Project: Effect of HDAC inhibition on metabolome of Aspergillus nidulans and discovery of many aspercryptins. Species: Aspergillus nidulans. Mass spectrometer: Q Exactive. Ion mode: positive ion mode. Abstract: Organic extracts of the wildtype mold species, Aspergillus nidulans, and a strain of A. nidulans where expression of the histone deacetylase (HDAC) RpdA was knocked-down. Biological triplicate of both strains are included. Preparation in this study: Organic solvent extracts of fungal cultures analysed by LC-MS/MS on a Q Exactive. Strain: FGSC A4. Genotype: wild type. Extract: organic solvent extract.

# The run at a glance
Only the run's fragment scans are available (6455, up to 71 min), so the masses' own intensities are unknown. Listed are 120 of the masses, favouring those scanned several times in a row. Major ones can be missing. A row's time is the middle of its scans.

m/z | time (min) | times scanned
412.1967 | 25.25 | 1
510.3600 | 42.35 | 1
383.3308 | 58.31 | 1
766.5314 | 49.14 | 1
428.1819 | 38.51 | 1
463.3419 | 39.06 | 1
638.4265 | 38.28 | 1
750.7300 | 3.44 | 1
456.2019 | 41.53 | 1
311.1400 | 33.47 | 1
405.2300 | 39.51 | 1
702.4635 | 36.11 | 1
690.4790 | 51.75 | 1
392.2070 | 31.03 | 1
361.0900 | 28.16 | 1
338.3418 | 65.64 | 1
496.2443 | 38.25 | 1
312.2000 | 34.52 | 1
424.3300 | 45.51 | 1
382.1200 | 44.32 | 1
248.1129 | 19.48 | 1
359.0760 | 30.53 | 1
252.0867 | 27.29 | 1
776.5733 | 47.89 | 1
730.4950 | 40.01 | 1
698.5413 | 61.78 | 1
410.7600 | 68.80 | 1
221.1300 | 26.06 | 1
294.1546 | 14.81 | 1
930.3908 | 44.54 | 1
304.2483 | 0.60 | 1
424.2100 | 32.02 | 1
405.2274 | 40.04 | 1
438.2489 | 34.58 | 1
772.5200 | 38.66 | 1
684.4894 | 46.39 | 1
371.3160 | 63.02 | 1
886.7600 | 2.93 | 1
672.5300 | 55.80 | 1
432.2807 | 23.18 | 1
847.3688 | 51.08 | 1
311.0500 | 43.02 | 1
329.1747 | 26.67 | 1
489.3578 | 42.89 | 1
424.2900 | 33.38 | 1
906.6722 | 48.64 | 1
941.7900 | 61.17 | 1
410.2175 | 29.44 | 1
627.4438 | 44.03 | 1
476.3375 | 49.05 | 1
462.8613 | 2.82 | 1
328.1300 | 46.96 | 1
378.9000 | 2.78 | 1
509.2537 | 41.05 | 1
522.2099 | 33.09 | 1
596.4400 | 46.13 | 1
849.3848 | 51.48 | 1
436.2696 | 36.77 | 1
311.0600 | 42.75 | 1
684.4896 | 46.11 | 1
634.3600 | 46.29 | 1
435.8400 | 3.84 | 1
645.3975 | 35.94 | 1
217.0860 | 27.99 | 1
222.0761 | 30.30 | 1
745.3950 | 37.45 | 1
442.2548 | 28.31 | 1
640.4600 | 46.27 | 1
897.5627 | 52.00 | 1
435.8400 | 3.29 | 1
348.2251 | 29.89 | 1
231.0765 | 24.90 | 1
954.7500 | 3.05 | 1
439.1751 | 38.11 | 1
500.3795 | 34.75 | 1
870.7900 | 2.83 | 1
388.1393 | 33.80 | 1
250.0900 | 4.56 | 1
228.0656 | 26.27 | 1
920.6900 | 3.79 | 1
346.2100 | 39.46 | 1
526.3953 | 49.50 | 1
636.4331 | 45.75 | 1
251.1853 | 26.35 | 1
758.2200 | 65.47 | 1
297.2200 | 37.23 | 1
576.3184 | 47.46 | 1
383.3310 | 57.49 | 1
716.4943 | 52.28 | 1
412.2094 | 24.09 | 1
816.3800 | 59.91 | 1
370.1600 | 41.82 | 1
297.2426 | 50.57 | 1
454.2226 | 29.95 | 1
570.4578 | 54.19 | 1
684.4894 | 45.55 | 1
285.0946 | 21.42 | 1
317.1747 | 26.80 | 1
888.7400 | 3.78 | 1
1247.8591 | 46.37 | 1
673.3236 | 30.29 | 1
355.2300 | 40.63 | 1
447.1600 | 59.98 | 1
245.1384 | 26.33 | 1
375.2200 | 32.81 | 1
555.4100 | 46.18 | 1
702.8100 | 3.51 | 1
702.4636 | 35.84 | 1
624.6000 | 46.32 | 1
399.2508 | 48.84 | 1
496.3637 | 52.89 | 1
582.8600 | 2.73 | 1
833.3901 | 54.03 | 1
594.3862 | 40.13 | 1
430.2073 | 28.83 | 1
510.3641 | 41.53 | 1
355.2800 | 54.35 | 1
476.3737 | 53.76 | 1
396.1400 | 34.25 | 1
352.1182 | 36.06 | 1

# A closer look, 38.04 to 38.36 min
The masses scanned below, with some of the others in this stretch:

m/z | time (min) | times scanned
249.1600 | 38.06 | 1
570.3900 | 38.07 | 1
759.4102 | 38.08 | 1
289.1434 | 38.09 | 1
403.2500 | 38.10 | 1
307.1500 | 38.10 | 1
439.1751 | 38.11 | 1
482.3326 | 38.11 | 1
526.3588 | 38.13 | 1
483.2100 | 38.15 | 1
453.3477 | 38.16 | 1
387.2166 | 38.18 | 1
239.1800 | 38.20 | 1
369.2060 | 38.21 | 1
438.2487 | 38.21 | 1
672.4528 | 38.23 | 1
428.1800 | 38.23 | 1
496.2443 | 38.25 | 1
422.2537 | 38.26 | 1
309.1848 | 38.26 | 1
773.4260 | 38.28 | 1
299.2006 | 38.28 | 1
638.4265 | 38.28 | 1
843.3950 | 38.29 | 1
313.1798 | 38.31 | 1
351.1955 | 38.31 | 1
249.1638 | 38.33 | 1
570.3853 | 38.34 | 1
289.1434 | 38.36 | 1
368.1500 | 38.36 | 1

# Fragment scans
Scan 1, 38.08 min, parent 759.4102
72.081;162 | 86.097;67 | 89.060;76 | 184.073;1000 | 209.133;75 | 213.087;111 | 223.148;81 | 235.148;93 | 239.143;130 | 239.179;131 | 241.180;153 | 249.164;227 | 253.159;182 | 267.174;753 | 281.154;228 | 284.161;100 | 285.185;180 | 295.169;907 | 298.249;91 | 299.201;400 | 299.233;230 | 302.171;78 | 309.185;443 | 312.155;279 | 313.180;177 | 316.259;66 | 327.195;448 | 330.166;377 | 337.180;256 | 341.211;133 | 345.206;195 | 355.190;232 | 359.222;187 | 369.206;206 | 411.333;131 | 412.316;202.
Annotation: Fragments with one fitting formula: 89.060 C4H9O2+, 86.097 C5H12N+, 72.081 C4H10N+. No formula scored well. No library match.

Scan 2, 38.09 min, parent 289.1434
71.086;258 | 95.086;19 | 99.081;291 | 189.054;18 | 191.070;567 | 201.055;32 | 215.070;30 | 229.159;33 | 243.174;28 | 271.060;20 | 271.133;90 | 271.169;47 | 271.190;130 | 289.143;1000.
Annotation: The ion is C17H21O4+. Confidence 1.00.
Annotated peaks: 71.086: C5H11+ | 99.081: C6H11O+ | 191.070: C11H11O3+ | 201.055: C12H9O3+ | 215.070: C13H11O3+ | 271.133: C17H19O3+ | 289.143: C17H21O4+ (precursor)

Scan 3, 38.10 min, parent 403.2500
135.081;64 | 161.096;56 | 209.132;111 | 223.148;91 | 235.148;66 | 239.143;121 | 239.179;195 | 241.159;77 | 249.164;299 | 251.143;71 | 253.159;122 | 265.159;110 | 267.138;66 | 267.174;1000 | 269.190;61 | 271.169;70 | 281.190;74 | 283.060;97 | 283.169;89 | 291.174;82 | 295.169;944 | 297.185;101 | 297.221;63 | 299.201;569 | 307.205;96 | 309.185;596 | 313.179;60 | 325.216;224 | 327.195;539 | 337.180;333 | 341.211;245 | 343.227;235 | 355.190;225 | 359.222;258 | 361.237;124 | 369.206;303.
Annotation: Formula candidates: C24H35O5+ 0.62. Top candidate: [M+H]+ of C24H34O5. Under C24H35O5+: assigned product ions: 369.206 C23H29O4+, 361.237 C22H33O4+, 359.222 C22H31O4+, 355.190 C22H27O4+, 343.227 C22H31O3+, 341.211 C22H29O3+, 337.180 C22H25O3+, 327.195 C21H27O3+, 325.216 C22H29O2+, 313.179 C20H25O3+, 309.185 C21H25O2+, 307.205 C22H27O+, 299.201 C20H27O2+, 297.221 C21H29O+, 297.185 C20H25O2+, 291.174 C21H23O+, 283.169 C19H23O2+, 281.190 C20H25O+, 271.169 C18H23O2+, 269.190 C19H25O+, 267.174 C19H23O+, 253.159 C18H21O+, 241.159 C17H21O+, 239.179 C18H23+, 239.143 C17H19O+, 223.148 C17H19+, 209.132 C16H17+, 161.096 C11H13O+, 135.081 C9H11O+. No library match.

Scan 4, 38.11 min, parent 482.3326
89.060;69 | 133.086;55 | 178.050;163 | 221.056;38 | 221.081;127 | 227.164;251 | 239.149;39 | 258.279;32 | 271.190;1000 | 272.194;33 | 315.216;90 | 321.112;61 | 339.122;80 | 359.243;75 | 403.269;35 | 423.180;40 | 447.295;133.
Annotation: Tentative composition C23H48NO9+. The call may need more than this one scan. Some main peaks are unassigned, so the spectrum may be mixed.

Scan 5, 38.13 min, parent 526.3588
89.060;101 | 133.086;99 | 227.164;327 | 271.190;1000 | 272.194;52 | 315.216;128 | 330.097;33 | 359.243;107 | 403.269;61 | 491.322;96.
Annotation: Likely formula C26H47N5O6 ([M+H]+, ion C26H48N5O6+). This scan alone may not settle the call. Confidence 0.70.
Annotated peaks: 227.164: C13H23O3+ | 271.190: C15H27O4+ | 315.216: C17H31O5+

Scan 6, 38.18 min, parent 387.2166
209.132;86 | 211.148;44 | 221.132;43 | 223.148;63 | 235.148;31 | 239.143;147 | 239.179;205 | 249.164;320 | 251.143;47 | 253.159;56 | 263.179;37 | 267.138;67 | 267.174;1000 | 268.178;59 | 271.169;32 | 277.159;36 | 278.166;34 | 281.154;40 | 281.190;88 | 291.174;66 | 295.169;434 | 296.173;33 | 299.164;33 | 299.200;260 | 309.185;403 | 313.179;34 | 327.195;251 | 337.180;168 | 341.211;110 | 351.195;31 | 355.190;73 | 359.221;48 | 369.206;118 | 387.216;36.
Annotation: The ion is C23H31O5+. Confidence 1.00.
Annotated peaks: 209.132: C16H17+ | 211.148: C16H19+ | 221.132: C17H17+ | 223.148: C17H19+ | 239.143: C17H19O+ | 239.179: C18H23+ | 249.164: C19H21+ | 251.143: C18H19O+ | 253.159: C18H21O+ | 267.138: C18H19O2+ | 267.174: C19H23O+ | 281.190: C20H25O+ | 291.174: C21H23O+ | 295.169: C20H23O2+ | 299.200: C20H27O2+ | 309.185: C21H25O2+ | 327.195: C21H27O3+ | 337.180: C22H25O3+ | 341.211: C22H29O3+ | 355.190: C22H27O4+ | 359.221: C22H31O4+ | 369.206: C23H29O4+ | 387.216: C23H31O5+ (precursor)

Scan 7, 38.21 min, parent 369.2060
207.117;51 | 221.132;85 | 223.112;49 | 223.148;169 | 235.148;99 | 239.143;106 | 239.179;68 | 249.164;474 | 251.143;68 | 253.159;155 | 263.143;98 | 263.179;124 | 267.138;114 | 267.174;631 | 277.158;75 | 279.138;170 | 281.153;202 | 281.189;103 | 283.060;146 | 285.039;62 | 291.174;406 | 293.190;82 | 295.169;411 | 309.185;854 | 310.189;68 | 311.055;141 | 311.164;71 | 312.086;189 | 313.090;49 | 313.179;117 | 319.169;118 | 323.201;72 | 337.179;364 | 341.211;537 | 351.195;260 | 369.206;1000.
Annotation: The ion is C23H29O4+. Confidence 1.00.
Annotated peaks: 207.117: C16H15+ | 221.132: C17H17+ | 223.112: C16H15O+ | 223.148: C17H19+ | 235.148: C18H19+ | 239.143: C17H19O+ | 239.179: C18H23+ | 249.164: C19H21+ | 251.143: C18H19O+ | 253.159: C18H21O+ | 263.143: C19H19O+ | 263.179: C20H23+ | 267.138: C18H19O2+ | 267.174: C19H23O+ | 277.158: C20H21O+ | 279.138: C19H19O2+ | 281.153: C19H21O2+ | 281.189: C20H25O+ | 291.174: C21H23O+ | 293.190: C21H25O+ | 295.169: C20H23O2+ | 309.185: C21H25O2+ | 311.164: C20H23O3+ | 313.179: C20H25O3+ | 319.169: C22H23O2+ | 323.201: C22H27O2+ | 337.179: C22H25O3+ | 341.211: C22H29O3+ | 351.195: C23H27O3+ | 369.206: C23H29O4+ (precursor)

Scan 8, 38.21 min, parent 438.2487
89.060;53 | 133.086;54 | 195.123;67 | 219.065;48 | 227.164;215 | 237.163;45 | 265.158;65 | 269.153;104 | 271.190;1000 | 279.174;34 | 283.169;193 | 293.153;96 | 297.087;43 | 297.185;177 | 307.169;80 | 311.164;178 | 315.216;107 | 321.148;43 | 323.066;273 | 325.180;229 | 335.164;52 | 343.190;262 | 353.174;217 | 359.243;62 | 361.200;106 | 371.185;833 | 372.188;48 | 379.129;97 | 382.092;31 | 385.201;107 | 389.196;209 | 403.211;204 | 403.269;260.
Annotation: Likely formula C23H32O7 ([M+NH4]+, ion C23H36NO7+). Confidence 0.99.
Annotated peaks: 89.060: C4H9O2+ | 133.086: C6H13O3+ | 195.123: C8H19O5+ | 219.065: C12H11O4+ | 227.164: C13H23O3+ | 237.163: C18H21+ | 271.190: C15H27O4+ | 293.153: C20H21O2+ | 297.185: C20H25O2+ | 307.169: C21H23O2+ | 311.164: C20H23O3+ | 315.216: C17H31O5+ | 321.148: C21H21O3+ | 325.180: C21H25O3+ | 335.164: C22H23O3+ | 343.190: C21H27O4+ | 353.174: C22H25O4+ | 361.200: C21H29O5+ | 371.185: C22H27O5+ | 385.201: C23H29O5+ | 389.196: C22H29O6+ | 403.211: C23H31O6+

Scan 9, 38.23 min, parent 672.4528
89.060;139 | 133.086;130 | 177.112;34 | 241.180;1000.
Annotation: Likely formula C32H62O13 ([M+NH4]+, ion C32H66NO13+). Confidence 0.97.
Annotated peaks: 89.060: C4H9O2+ | 133.086: C6H13O3+ | 241.180: C14H25O3+

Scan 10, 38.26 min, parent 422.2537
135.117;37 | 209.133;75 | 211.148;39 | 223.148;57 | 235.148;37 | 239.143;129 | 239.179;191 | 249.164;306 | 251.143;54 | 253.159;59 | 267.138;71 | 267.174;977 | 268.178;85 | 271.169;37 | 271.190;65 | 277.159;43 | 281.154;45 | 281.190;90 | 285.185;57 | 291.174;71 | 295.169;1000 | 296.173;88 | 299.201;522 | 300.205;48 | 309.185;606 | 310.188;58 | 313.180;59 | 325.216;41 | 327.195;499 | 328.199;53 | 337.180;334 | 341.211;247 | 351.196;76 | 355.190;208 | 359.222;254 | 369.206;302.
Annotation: Likely formula C23H32O6 ([M+NH4]+, ion C23H36NO6+). Confidence 0.98.
Annotated peaks: 209.133: C16H17+ | 223.148: C17H19+ | 239.179: C18H23+ | 271.190: C15H27O4+ | 277.159: C20H21O+ | 281.190: C20H25O+ | 285.185: C19H25O2+ | 291.174: C21H23O+ | 295.169: C20H23O2+ | 299.201: C20H27O2+ | 309.185: C21H25O2+ | 313.180: C20H25O3+ | 325.216: C22H29O2+ | 327.195: C21H27O3+ | 337.180: C22H25O3+ | 341.211: C22H29O3+ | 351.196: C23H27O3+ | 355.190: C22H27O4+ | 359.222: C22H31O4+ | 369.206: C23H29O4+

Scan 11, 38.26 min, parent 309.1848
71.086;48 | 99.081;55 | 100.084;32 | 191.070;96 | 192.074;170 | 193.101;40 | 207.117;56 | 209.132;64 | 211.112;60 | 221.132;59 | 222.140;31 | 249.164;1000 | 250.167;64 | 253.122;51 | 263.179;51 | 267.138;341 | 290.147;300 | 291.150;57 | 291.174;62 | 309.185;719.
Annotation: The ion is C21H25O2+. Confidence 0.99.
Annotated peaks: 71.086: C5H11+ | 99.081: C6H11O+ | 193.101: C15H13+ | 207.117: C16H15+ | 209.132: C16H17+ | 211.112: C15H15O+ | 221.132: C17H17+ | 249.164: C19H21+ | 253.122: C17H17O2+ | 263.179: C20H23+ | 267.138: C18H19O2+ | 291.174: C21H23O+ | 309.185: C21H25O2+ (precursor)

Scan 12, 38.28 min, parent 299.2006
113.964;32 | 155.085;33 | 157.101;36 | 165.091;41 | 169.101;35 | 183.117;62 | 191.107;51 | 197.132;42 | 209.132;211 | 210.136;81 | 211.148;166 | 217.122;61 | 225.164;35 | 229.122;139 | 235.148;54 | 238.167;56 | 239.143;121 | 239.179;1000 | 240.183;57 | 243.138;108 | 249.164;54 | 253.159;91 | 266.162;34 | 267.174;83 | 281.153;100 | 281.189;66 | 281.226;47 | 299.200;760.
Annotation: The ion is C20H27O2+. Confidence 1.00.
Annotated peaks: 165.091: C10H13O2+ | 183.117: C14H15+ | 191.107: C12H15O2+ | 197.132: C15H17+ | 209.132: C16H17+ | 211.148: C16H19+ | 217.122: C14H17O2+ | 229.122: C15H17O2+ | 235.148: C18H19+ | 239.143: C17H19O+ | 239.179: C18H23+ | 243.138: C16H19O2+ | 249.164: C19H21+ | 253.159: C18H21O+ | 267.174: C19H23O+ | 281.189: C20H25O+ | 299.200: C20H27O2+ (precursor)

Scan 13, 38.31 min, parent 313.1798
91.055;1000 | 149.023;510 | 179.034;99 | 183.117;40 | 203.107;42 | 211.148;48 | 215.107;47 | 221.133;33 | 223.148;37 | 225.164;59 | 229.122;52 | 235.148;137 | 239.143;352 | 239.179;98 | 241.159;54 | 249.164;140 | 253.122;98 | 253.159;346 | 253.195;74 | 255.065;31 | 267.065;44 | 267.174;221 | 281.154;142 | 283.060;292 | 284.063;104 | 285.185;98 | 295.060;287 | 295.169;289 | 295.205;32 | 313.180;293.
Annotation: The ion is C20H25O3+. Confidence 0.99.
Annotated peaks: 91.055: C7H7+ | 149.023: C8H5O3+ | 183.117: C14H15+ | 203.107: C13H15O2+ | 211.148: C16H19+ | 215.107: C14H15O2+ | 225.164: C17H21+ | 229.122: C15H17O2+ | 235.148: C18H19+ | 239.143: C17H19O+ | 239.179: C18H23+ | 241.159: C17H21O+ | 249.164: C19H21+ | 253.122: C17H17O2+ | 253.159: C18H21O+ | 267.174: C19H23O+ | 281.154: C19H21O2+ | 285.185: C19H25O2+ | 295.169: C20H23O2+ | 313.180: C20H25O3+ (precursor)

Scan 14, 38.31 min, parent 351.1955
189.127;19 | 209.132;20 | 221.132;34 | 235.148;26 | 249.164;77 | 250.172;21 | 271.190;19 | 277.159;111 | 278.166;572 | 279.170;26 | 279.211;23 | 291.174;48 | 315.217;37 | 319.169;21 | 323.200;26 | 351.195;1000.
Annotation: Tentative composition C23H27O3+. Confidence 0.53.
Annotated peaks: 221.132: C17H17+ | 235.148: C18H19+ | 249.164: C19H21+ | 277.159: C20H21O+ | 278.166: C20H22O+• | 291.174: C21H23O+ | 323.200: C22H27O2+ | 351.195: C23H27O3+ (precursor)

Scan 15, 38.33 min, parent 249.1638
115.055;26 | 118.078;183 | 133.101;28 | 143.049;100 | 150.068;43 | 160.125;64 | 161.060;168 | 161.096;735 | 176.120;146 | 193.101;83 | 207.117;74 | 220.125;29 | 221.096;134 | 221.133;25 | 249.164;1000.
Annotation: Tentative composition C19H21+. Possibly formed in the source.

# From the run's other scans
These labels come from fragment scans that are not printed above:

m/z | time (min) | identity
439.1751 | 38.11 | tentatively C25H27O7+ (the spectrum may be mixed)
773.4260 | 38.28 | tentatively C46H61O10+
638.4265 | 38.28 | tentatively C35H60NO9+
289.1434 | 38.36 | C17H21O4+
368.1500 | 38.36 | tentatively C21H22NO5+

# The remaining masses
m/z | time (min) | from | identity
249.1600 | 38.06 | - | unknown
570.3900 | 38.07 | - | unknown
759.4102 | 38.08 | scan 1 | unknown
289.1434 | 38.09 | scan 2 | C17H21O4+
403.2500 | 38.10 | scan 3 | unknown
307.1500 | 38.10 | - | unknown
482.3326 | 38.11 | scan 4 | tentatively C23H48NO9+ (the spectrum may be mixed)
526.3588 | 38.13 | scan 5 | probably C26H47N5O6 [M+H]+
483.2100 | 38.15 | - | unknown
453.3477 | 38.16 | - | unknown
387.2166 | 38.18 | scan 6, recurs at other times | C23H31O5+ (perhaps background, or a peak's tail)
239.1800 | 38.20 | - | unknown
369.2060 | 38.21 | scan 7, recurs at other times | C23H29O4+ (perhaps background, or a peak's tail)
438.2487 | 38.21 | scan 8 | probably C23H32O7 [M+NH4]+
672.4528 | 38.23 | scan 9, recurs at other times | probably C32H62O13 [M+NH4]+ (perhaps background, or a peak's tail)
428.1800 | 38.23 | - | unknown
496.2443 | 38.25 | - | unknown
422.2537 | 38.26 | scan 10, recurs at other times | probably C23H32O6 [M+NH4]+ (perhaps background, or a peak's tail)
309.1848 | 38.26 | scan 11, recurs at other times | C21H25O2+ (perhaps background, or a peak's tail)
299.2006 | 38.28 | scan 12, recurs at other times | C20H27O2+ (perhaps background, or a peak's tail)
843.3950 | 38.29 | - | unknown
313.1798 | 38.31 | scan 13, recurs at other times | C20H25O3+ (perhaps background, or a peak's tail)
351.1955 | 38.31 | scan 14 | tentatively C23H27O3+
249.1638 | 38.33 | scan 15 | tentatively C19H21+
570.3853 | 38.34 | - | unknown